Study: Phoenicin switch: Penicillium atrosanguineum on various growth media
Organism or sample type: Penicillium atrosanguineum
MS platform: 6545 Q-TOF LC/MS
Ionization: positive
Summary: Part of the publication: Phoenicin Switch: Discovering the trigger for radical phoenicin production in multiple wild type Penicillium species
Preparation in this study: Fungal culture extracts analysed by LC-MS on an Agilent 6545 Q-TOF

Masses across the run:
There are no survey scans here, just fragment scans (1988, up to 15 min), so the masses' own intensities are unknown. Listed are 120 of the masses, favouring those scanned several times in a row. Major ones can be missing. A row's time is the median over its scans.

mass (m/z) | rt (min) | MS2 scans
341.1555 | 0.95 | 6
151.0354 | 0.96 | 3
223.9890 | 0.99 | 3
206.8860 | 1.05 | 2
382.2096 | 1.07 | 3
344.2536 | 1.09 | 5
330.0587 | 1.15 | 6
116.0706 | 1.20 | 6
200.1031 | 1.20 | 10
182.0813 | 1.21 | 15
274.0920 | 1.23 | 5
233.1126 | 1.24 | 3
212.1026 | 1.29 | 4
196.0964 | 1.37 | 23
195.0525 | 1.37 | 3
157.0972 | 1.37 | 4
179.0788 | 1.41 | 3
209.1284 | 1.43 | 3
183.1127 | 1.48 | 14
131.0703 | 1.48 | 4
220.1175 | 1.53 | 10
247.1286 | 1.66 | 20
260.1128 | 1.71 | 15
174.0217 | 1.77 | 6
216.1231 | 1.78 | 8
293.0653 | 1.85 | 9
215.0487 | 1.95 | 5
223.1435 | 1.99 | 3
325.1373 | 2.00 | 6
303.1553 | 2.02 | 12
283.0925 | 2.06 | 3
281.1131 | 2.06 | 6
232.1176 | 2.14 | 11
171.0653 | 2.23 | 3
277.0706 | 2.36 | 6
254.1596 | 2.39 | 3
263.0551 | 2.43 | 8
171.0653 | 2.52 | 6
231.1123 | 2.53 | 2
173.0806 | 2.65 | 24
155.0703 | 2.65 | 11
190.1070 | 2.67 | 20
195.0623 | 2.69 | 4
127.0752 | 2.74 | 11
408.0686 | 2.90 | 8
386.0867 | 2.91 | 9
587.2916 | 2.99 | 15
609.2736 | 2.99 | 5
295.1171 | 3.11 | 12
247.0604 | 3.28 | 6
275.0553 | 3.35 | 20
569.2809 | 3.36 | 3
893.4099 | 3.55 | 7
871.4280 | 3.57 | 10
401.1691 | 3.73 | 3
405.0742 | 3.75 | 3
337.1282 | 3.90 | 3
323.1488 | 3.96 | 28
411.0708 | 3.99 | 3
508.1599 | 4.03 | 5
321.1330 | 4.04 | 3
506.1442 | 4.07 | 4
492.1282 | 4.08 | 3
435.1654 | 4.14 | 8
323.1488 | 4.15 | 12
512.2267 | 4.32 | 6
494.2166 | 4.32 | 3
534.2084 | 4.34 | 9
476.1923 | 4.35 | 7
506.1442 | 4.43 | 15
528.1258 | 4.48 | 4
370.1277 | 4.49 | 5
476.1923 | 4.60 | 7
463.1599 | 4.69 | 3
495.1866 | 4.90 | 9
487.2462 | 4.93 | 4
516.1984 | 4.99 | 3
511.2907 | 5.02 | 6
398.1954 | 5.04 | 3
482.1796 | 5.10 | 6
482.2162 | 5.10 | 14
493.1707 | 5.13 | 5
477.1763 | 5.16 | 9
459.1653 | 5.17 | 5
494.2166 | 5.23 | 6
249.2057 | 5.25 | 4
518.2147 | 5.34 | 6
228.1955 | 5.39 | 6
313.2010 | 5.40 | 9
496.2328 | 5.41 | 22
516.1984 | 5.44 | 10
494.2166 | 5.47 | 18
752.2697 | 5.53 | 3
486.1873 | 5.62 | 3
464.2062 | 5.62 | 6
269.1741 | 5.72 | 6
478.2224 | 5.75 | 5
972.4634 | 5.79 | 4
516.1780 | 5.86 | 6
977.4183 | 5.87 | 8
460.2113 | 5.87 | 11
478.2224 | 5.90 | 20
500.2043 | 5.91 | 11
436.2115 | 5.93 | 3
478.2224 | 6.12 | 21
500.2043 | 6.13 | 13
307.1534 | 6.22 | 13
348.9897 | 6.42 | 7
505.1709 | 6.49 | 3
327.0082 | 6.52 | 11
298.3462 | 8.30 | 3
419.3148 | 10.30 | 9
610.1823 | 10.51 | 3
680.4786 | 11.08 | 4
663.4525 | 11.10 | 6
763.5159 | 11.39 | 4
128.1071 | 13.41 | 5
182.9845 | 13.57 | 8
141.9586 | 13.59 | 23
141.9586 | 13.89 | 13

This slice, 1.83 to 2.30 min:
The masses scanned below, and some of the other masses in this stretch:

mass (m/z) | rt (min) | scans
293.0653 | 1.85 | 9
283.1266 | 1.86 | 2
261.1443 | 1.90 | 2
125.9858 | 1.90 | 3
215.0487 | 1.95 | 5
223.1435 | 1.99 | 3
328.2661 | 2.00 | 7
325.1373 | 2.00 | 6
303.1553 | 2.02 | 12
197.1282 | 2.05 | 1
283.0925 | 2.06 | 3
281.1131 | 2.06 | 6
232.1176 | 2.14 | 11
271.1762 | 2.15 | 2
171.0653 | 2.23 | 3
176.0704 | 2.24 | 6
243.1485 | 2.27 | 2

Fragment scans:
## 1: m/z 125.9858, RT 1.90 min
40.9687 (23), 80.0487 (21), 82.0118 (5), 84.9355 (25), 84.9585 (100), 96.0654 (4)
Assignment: Likely inorganic or metal-containing ion. (p = 0.80)

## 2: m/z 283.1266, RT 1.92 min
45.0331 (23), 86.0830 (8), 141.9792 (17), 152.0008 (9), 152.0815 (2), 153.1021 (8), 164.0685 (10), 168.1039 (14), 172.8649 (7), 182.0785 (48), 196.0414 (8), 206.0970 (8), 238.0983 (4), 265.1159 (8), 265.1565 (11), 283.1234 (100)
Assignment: Precursor loses H2O to 265.1159. Low-mass fragments fit 45.0331 C2H5O+.

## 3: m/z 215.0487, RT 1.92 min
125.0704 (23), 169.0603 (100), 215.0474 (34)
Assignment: Best ion formula, uncertain: C8H11N2O3S+. (p = 0.80).
Fragment ions: 125.0704 C6H9N2O+ (loss of C2H2O2S); 169.0603 C7H9N2O3+ (loss of CH2S); 215.0474 C8H11N2O3S+ (precursor)

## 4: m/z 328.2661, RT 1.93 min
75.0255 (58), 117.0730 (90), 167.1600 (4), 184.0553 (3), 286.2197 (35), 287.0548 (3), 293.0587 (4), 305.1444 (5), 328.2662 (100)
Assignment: Candidate ion formulas, none certain: C19H38NOS+, score 0.24. Precursor loses C3H6 to 286.2197.

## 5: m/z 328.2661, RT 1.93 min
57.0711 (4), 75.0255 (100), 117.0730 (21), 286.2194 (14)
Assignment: Candidate ion formulas, none certain: C19H38NOS+, score 0.27. Precursor loses C3H6 to 286.2194.

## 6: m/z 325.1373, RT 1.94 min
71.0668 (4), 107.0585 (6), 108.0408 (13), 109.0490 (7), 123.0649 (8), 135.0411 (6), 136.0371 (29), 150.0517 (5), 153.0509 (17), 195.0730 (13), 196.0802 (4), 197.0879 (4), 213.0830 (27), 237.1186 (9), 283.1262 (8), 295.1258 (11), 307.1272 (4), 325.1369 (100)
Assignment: [M+Na]+ of C13H22N2O6, probably CC(=O)NC(CCCN(O)C(=O)C=C(C)CCO)C(=O)O. (p = 0.74).
Structure candidates for C13H22N2O6 [M+Na]+, most likely first: CC(=O)NC(CCCN(O)C(=O)C=C(C)CCO)C(=O)O (74%); not listed (26%)
Fragment ions: 107.0585 C4H8N2Na+; 108.0408 C4H7NNaO+; 109.0490 C3H9O4+; 123.0649 C4H11O4+; 135.0411 C6H8NaO2+; 136.0371 C5H7NNaO2+; 150.0517 C6H9NNaO2+; 153.0509 C3H9N2O5+; 195.0730 C7H12N2NaO3+; 196.0802 C6H14NO6+; 213.0830 C7H14N2NaO4+; 283.1262 C11H20N2NaO5+ (loss of C2H2O); 295.1258 C12H20N2NaO5+ (loss of CH2O); 307.1272 C13H20N2NaO5+ (loss of H2O); 325.1369 C13H22N2NaO6+ (precursor)

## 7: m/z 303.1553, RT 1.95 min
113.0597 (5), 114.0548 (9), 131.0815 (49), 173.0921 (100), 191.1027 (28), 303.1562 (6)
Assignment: Elutes with scan 6, and the two masses fit one molecule, C13H22N2O6, as [M+Na]+ there and [M+H]+ here. [M+H]+ of C13H22N2O6, probably CC(=O)NC(CCCN(O)C(=O)C=C(C)CCO)C(=O)O. (p = 0.72).
Structure candidates for C13H22N2O6 [M+H]+, most likely first: CC(=O)NC(CCCN(O)C(=O)C=C(C)CCO)C(=O)O (72%); not listed (28%)
Fragment ions: 113.0597 C6H9O2+; 114.0548 C5H8NO2+; 131.0815 C5H11N2O2+; 173.0921 C7H13N2O3+; 191.1027 C7H15N2O4+; 303.1562 C13H23N2O6+ (precursor)

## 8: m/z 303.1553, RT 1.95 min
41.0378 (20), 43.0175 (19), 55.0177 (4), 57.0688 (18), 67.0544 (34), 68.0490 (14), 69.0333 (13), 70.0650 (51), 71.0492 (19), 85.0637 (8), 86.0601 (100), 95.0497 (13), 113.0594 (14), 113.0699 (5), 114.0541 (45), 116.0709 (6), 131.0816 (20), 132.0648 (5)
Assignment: Comes out with scan 6, and the two masses fit one molecule, C13H22N2O6, as [M+Na]+ there and [M+H]+ here. Tentatively CC(=O)NC(CCCN(O)C(=O)C=C(C)CCO)C(=O)O (C13H22N2O6, [M+H]+). (p = 0.54). Likely class: Carboxylic acids and derivatives.
Structure candidates for C13H22N2O6 [M+H]+, most likely first: CC(=O)NC(CCCN(O)C(=O)C=C(C)CCO)C(=O)O (54%); not listed (46%)
Fragment ions: 41.0378 C3H5+; 43.0175 C2H3O+; 55.0177 C3H3O+; 57.0688 C4H9+; 67.0544 C5H7+; 68.0490 C4H6N+; 69.0333 C4H5O+; 70.0650 C4H8N+; 71.0492 C4H7O+; 85.0637 C5H9O+; 86.0601 C4H8NO+; 95.0497 C6H7O+; 113.0594 C6H9O2+; 113.0699 C5H9N2O+; 114.0541 C5H8NO2+; 116.0709 C5H10NO2+; 131.0816 C5H11N2O2+; 132.0648 C5H10NO3+

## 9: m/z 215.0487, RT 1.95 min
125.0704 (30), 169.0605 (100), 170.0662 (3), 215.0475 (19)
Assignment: Best ion formula, uncertain: C8H11N2O3S+. (p = 0.80).
Fragment ions: 125.0704 C6H9N2O+ (loss of C2H2O2S); 169.0605 C7H9N2O3+ (loss of CH2S); 215.0475 C8H11N2O3S+ (precursor)

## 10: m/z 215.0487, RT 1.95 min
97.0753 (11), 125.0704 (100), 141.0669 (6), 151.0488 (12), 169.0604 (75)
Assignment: Best ion formula, uncertain: C8H11N2O3S+. (p = 0.80).
Fragment ions: 97.0753 C5H9N2+; 125.0704 C6H9N2O+ (loss of C2H2O2S); 169.0604 C7H9N2O3+ (loss of CH2S)

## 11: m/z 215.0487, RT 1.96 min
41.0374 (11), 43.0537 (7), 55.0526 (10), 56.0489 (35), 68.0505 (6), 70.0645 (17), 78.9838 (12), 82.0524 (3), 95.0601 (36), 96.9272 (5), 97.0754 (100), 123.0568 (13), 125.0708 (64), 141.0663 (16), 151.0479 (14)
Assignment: Best ion formula, uncertain: C8H11N2O3S+. (p = 0.54).
Fragment ions: 41.0374 C3H5+; 43.0537 C3H7+; 56.0489 C3H6N+; 70.0645 C4H8N+; 78.9838 CH3O2S+; 95.0601 C5H7N2+; 97.0754 C5H9N2+; 125.0708 C6H9N2O+ (loss of C2H2O2S); 141.0663 C6H9N2O2+ (loss of C2H2OS)

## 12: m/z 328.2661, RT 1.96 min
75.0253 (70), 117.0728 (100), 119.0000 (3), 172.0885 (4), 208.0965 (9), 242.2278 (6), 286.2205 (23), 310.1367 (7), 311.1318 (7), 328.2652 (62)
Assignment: Candidate ion formulas, none certain: C19H38NOS+, score 0.27. Precursor loses C3H6 to 286.2205.

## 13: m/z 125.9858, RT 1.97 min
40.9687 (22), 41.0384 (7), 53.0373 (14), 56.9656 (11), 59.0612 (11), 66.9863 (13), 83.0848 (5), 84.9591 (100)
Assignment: Likely inorganic or metal-containing ion. (p = 0.80)

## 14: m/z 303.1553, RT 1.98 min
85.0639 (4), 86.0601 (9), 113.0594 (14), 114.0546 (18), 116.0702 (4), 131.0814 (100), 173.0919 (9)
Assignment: Comes out with scan 6, and the two masses fit one molecule, C13H22N2O6, as [M+Na]+ there and [M+H]+ here. Tentatively CC(=O)NC(CCCN(O)C(=O)C=C(C)CCO)C(=O)O (C13H22N2O6, [M+H]+). (p = 0.68).
Structure candidates for C13H22N2O6 [M+H]+, most likely first: CC(=O)NC(CCCN(O)C(=O)C=C(C)CCO)C(=O)O (68%); not listed (32%)
Fragment ions: 86.0601 C4H8NO+; 113.0594 C6H9O2+; 114.0546 C5H8NO2+; 131.0814 C5H11N2O2+; 173.0919 C7H13N2O3+

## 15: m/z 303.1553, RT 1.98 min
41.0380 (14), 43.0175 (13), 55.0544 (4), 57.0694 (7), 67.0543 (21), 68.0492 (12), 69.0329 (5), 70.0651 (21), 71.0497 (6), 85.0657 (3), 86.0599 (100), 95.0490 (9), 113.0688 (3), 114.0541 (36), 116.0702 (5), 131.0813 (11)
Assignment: Elutes with scan 6, and the two masses fit one molecule, C13H22N2O6, as [M+Na]+ there and [M+H]+ here. Tentatively CC(=O)NC(CCCN(O)C(=O)C=C(C)CCO)C(=O)O (C13H22N2O6, [M+H]+). (p = 0.54). Likely class: Carboxylic acids and derivatives.
Structure candidates for C13H22N2O6 [M+H]+, most likely first: CC(=O)NC(CCCN(O)C(=O)C=C(C)CCO)C(=O)O (54%); not listed (46%)
Fragment ions: 41.0380 C3H5+; 43.0175 C2H3O+; 57.0694 C4H9+; 67.0543 C5H7+; 68.0492 C4H6N+; 69.0329 C4H5O+; 70.0651 C4H8N+; 71.0497 C4H7O+; 86.0599 C4H8NO+; 95.0490 C6H7O+; 114.0541 C5H8NO2+; 116.0702 C5H10NO2+; 131.0813 C5H11N2O2+

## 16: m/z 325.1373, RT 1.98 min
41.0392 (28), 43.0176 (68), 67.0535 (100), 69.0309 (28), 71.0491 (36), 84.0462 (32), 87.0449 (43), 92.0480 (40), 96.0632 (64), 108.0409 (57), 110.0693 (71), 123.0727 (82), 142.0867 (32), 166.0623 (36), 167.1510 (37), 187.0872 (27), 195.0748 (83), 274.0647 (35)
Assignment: [M+Na]+ of C13H22N2O6, probably CC(=O)NC(CCCN(O)C(=O)C=C(C)CCO)C(=O)O. A better scan would help confirm this. (p = 0.71).
Structure candidates for C13H22N2O6 [M+Na]+, most likely first: CC(=O)NC(CCCN(O)C(=O)C=C(C)CCO)C(=O)O (71%); not listed (29%)
Fragment ions: 41.0392 C3H5+; 43.0176 C2H3O+; 67.0535 C5H7+; 69.0309 C2H6NaO+; 71.0491 C4H7O+; 87.0449 C4H7O2+; 92.0480 C4H7NNa+; 108.0409 C4H7NNaO+; 142.0867 C7H12NO2+; 187.0872 C11H11N2O+

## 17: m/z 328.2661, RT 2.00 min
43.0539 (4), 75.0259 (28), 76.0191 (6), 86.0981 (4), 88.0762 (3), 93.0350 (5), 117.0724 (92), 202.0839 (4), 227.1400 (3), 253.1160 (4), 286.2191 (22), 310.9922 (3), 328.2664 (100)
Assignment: Candidate ion formulas, none certain: C19H38NOS+, score 0.30. Precursor loses C3H6 to 286.2191.

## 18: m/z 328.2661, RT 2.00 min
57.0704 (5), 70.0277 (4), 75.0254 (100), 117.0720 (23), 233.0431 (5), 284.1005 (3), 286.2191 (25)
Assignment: Candidate ion formulas, none certain: C19H38NOS+, score 0.27. Precursor loses C3H6 to 286.2191. Low-mass fragments fit 57.0704 C4H9+.

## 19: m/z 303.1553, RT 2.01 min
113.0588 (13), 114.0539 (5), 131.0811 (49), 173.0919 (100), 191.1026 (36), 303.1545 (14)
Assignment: Appears at about the same time as scan 6, and together they fit one molecule, C13H22N2O6, as [M+Na]+ there and [M+H]+ here. [M+H]+ of C13H22N2O6, probably CC(=O)NC(CCCN(O)C(=O)C=C(C)CCO)C(=O)O. (p = 0.72).
Structure candidates for C13H22N2O6 [M+H]+, most likely first: CC(=O)NC(CCCN(O)C(=O)C=C(C)CCO)C(=O)O (72%); not listed (28%)
Fragment ions: 113.0588 C6H9O2+; 114.0539 C5H8NO2+; 131.0811 C5H11N2O2+; 173.0919 C7H13N2O3+; 191.1026 C7H15N2O4+; 303.1545 C13H23N2O6+ (precursor)

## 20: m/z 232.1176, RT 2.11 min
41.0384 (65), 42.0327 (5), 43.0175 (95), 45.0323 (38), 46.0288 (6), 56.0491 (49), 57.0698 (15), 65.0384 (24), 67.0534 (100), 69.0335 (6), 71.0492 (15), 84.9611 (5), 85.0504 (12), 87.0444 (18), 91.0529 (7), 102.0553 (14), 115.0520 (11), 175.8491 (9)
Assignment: Likely formula C10H17NO5 ([M+H]+, ion C10H18NO5+). (p = 0.95).
Structure candidates for C10H17NO5 [M+H]+, most likely first: CC(=CC(=O)N(O)CCCC(=O)O)CCO (in silico) (15%); not listed (85%)
Fragment ions: 41.0384 C3H5+; 42.0327 C2H4N+; 43.0175 C2H3O+; 46.0288 CH4NO+; 56.0491 C3H6N+; 57.0698 C4H9+; 65.0384 C5H5+; 67.0534 C5H7+; 69.0335 C4H5O+; 71.0492 C4H7O+; 87.0444 C4H7O2+; 102.0553 C4H8NO2+

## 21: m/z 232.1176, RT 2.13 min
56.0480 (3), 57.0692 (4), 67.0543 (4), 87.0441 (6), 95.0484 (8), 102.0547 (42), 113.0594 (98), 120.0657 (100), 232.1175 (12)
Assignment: Likely formula C10H17NO5 ([M+H]+, ion C10H18NO5+). (p = 0.94).
Structure candidates for C10H17NO5 [M+H]+, most likely first: CC(=CC(=O)N(O)CCCC(=O)O)CCO (in silico) (21%); not listed (79%)
Fragment ions: 87.0441 C4H7O2+; 95.0484 C6H7O+; 102.0547 C4H8NO2+; 113.0594 C6H9O2+; 120.0657 C4H10NO3+; 232.1175 C10H18NO5+ (precursor)

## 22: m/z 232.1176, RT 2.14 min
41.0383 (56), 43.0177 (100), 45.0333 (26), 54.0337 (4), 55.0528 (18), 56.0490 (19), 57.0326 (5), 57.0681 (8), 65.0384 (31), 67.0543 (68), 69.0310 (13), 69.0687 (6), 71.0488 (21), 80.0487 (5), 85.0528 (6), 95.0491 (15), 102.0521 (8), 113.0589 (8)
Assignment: Likely formula C10H17NO5 ([M+H]+, ion C10H18NO5+). (p = 0.96).
Structure candidates for C10H17NO5 [M+H]+, most likely first: CC(=CC(=O)N(O)CCCC(=O)O)CCO (in silico) (15%); not listed (85%)
Fragment ions: 41.0383 C3H5+; 43.0177 C2H3O+; 45.0333 C2H5O+; 56.0490 C3H6N+; 57.0326 C3H5O+; 65.0384 C5H5+; 67.0543 C5H7+; 69.0687 C5H9+; 71.0488 C4H7O+; 80.0487 C5H6N+; 95.0491 C6H7O+; 113.0589 C6H9O2+

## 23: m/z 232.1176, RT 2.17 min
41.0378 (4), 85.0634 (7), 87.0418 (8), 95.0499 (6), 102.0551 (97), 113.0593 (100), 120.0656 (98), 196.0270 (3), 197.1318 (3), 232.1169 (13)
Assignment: Likely formula C10H17NO5 ([M+H]+, ion C10H18NO5+). (p = 0.94).
Structure candidates for C10H17NO5 [M+H]+, most likely first: CC(=CC(=O)N(O)CCCC(=O)O)CCO (in silico) (21%); not listed (79%)
Fragment ions: 41.0378 C3H5+; 95.0499 C6H7O+; 102.0551 C4H8NO2+; 113.0593 C6H9O2+; 120.0656 C4H10NO3+; 232.1169 C10H18NO5+ (precursor)

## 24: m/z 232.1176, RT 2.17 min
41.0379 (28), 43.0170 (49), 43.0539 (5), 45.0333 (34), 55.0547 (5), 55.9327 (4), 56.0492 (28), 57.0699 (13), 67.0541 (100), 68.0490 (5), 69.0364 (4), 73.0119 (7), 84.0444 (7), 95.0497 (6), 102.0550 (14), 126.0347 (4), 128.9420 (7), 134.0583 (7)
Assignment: Likely formula C10H17NO5 ([M+H]+, ion C10H18NO5+). (p = 0.93).
Structure candidates for C10H17NO5 [M+H]+, most likely first: CC(=CC(=O)N(O)CCCC(=O)O)CCO (in silico) (15%); not listed (85%)
Fragment ions: 41.0379 C3H5+; 43.0170 C2H3O+; 43.0539 C3H7+; 45.0333 C2H5O+; 55.0547 C4H7+; 56.0492 C3H6N+; 57.0699 C4H9+; 67.0541 C5H7+; 68.0490 C4H6N+; 84.0444 C4H6NO+; 95.0497 C6H7O+; 102.0550 C4H8NO2+

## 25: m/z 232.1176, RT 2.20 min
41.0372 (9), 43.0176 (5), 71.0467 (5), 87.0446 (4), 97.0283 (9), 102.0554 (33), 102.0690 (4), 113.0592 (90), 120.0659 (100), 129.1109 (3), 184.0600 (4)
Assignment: Likely formula C10H17NO5 ([M+H]+, ion C10H18NO5+). (p = 0.92).
Structure candidates for C10H17NO5 [M+H]+, most likely first: CC(=CC(=O)N(O)CCCC(=O)O)CCO (in silico) (21%); not listed (79%)
Fragment ions: 43.0176 C2H3O+; 87.0446 C4H7O2+; 97.0283 C5H5O2+; 102.0554 C4H8NO2+; 113.0592 C6H9O2+; 120.0659 C4H10NO3+; 184.0600 C8H10NO4+

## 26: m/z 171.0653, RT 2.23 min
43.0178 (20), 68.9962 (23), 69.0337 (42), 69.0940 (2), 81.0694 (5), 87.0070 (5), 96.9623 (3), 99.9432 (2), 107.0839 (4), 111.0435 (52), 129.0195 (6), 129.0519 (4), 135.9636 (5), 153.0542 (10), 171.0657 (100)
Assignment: Likely formula C8H10O4 ([M+H]+, ion C8H11O4+). (p = 0.87).
Structure candidates for C8H10O4 [M+H]+, most likely first: [(1E,3E)-4-acetyloxybuta-1,3-dienyl] acetate, CC(=O)OC=CC=COC(C)=O (6%); 4-acetyloxybut-2-ynyl acetate, CC(=O)OCC#CCOC(C)=O (5%); (5-methyl-2-methylidene-1,3-dioxol-4-yl)methyl acetate, C=C1OC(C)=C(COC(C)=O)O1 (4%); (5-methylidene-2-oxooxan-4-yl) acetate, C=C1COC(=O)CC1OC(C)=O (4%); not listed (81%)
Fragment ions: 43.0178 C2H3O+; 68.9962 C3HO2+; 69.0337 C4H5O+; 81.0694 C6H9+ (loss of C2H2O4); 87.0070 C3H3O3+ (loss of C5H8O); 111.0435 C6H7O2+ (loss of C2H4O2); 153.0542 C8H9O3+ (loss of H2O); 171.0657 C8H11O4+ (precursor)

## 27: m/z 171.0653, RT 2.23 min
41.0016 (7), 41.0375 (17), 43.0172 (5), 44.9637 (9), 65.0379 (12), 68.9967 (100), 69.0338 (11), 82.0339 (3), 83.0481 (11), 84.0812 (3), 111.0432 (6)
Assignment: Likely formula C8H10O4 ([M+H]+, ion C8H11O4+). (p = 0.91).
Structure candidates for C8H10O4 [M+H]+, most likely first: methyl 4-cyclopropyl-2,4-dioxobutanoate, COC(=O)C(=O)CC(=O)C1CC1 (7%); methyl 2-hydroxy-4-oxocyclohex-2-ene-1-carboxylate, COC(=O)C1CCC(=O)C=C1O (5%); methyl 2,6-dioxocyclohexane-1-carboxylate, COC(=O)C1C(=O)CCCC1=O (3%); not listed (85%)
Fragment ions: 41.0016 C2HO+; 41.0375 C3H5+; 43.0172 C2H3O+; 65.0379 C5H5+; 68.9967 C3HO2+; 69.0338 C4H5O+; 83.0481 C5H7O+ (loss of C3H4O3); 111.0432 C6H7O2+ (loss of C2H4O2)

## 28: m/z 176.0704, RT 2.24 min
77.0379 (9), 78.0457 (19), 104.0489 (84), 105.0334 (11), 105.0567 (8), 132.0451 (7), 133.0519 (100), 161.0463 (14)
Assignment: Likely formula C10H9NO2 ([M+H]+, ion C10H10NO2+). (p = 0.99).
Fragment ions: 77.0379 C6H5+ (loss of C4H5NO2); 78.0457 C6H6+•; 104.0489 C7H6N+ (loss of C3H4O2); 105.0334 C7H5O+ (loss of C3H5NO); 132.0451 C8H6NO+ (loss of C2H4O); 133.0519 C8H7NO+•; 161.0463 C9H7NO2+•

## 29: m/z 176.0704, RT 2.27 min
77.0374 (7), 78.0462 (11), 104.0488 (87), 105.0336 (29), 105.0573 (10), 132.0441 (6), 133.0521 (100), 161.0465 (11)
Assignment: Likely formula C10H9NO2 ([M+H]+, ion C10H10NO2+). (p = 0.99).
Fragment ions: 77.0374 C6H5+ (loss of C4H5NO2); 78.0462 C6H6+•; 104.0488 C7H6N+ (loss of C3H4O2); 105.0336 C7H5O+ (loss of C3H5NO); 105.0573 C7H7N+•; 132.0441 C8H6NO+ (loss of C2H4O); 133.0521 C8H7NO+•; 161.0465 C9H7NO2+•

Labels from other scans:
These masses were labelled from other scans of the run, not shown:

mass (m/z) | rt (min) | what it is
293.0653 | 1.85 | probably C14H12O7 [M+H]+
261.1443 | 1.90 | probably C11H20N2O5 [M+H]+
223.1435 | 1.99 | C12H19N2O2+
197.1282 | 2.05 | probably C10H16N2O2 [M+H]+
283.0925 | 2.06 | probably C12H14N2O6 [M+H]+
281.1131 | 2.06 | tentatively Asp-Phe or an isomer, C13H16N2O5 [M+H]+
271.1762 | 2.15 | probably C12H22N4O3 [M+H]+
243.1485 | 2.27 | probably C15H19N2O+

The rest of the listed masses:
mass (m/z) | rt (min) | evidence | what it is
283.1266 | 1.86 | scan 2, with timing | probably [M+Na]+ of the molecule that gives 261.1443 (C11H20N2O5)
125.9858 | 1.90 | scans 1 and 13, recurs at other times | probably an inorganic or metal-containing ion (perhaps background, or a peak's tail)
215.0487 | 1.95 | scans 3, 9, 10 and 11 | tentatively C8H11N2O3S+
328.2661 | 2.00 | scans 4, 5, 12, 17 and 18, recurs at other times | unknown (perhaps background, or a peak's tail)
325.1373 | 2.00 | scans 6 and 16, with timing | probably [M+Na]+ of the molecule that gives 303.1553 (likely CC(=O)NC(CCCN(O)C(=O)C=C(C)CCO)C(=O)O)
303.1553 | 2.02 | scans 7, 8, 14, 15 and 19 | likely CC(=O)NC(CCCN(O)C(=O)C=C(C)CCO)C(=O)O, C13H22N2O6 [M+H]+
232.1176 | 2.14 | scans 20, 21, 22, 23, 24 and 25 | probably C10H17NO5 [M+H]+
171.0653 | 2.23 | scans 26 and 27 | probably C8H10O4 [M+H]+
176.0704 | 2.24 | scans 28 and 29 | probably C10H9NO2 [M+H]+

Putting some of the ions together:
- At 1.90 min, 2 masses probably come from one molecule, C11H20N2O5: 261.1443 [M+H]+ and 283.1266 [M+Na]+.
- At 2.02 min, 2 masses probably come from one molecule, likely CC(=O)NC(CCCN(O)C(=O)C=C(C)CCO)C(=O)O (C13H22N2O6): 303.1553 [M+H]+ and 325.1373 [M+Na]+.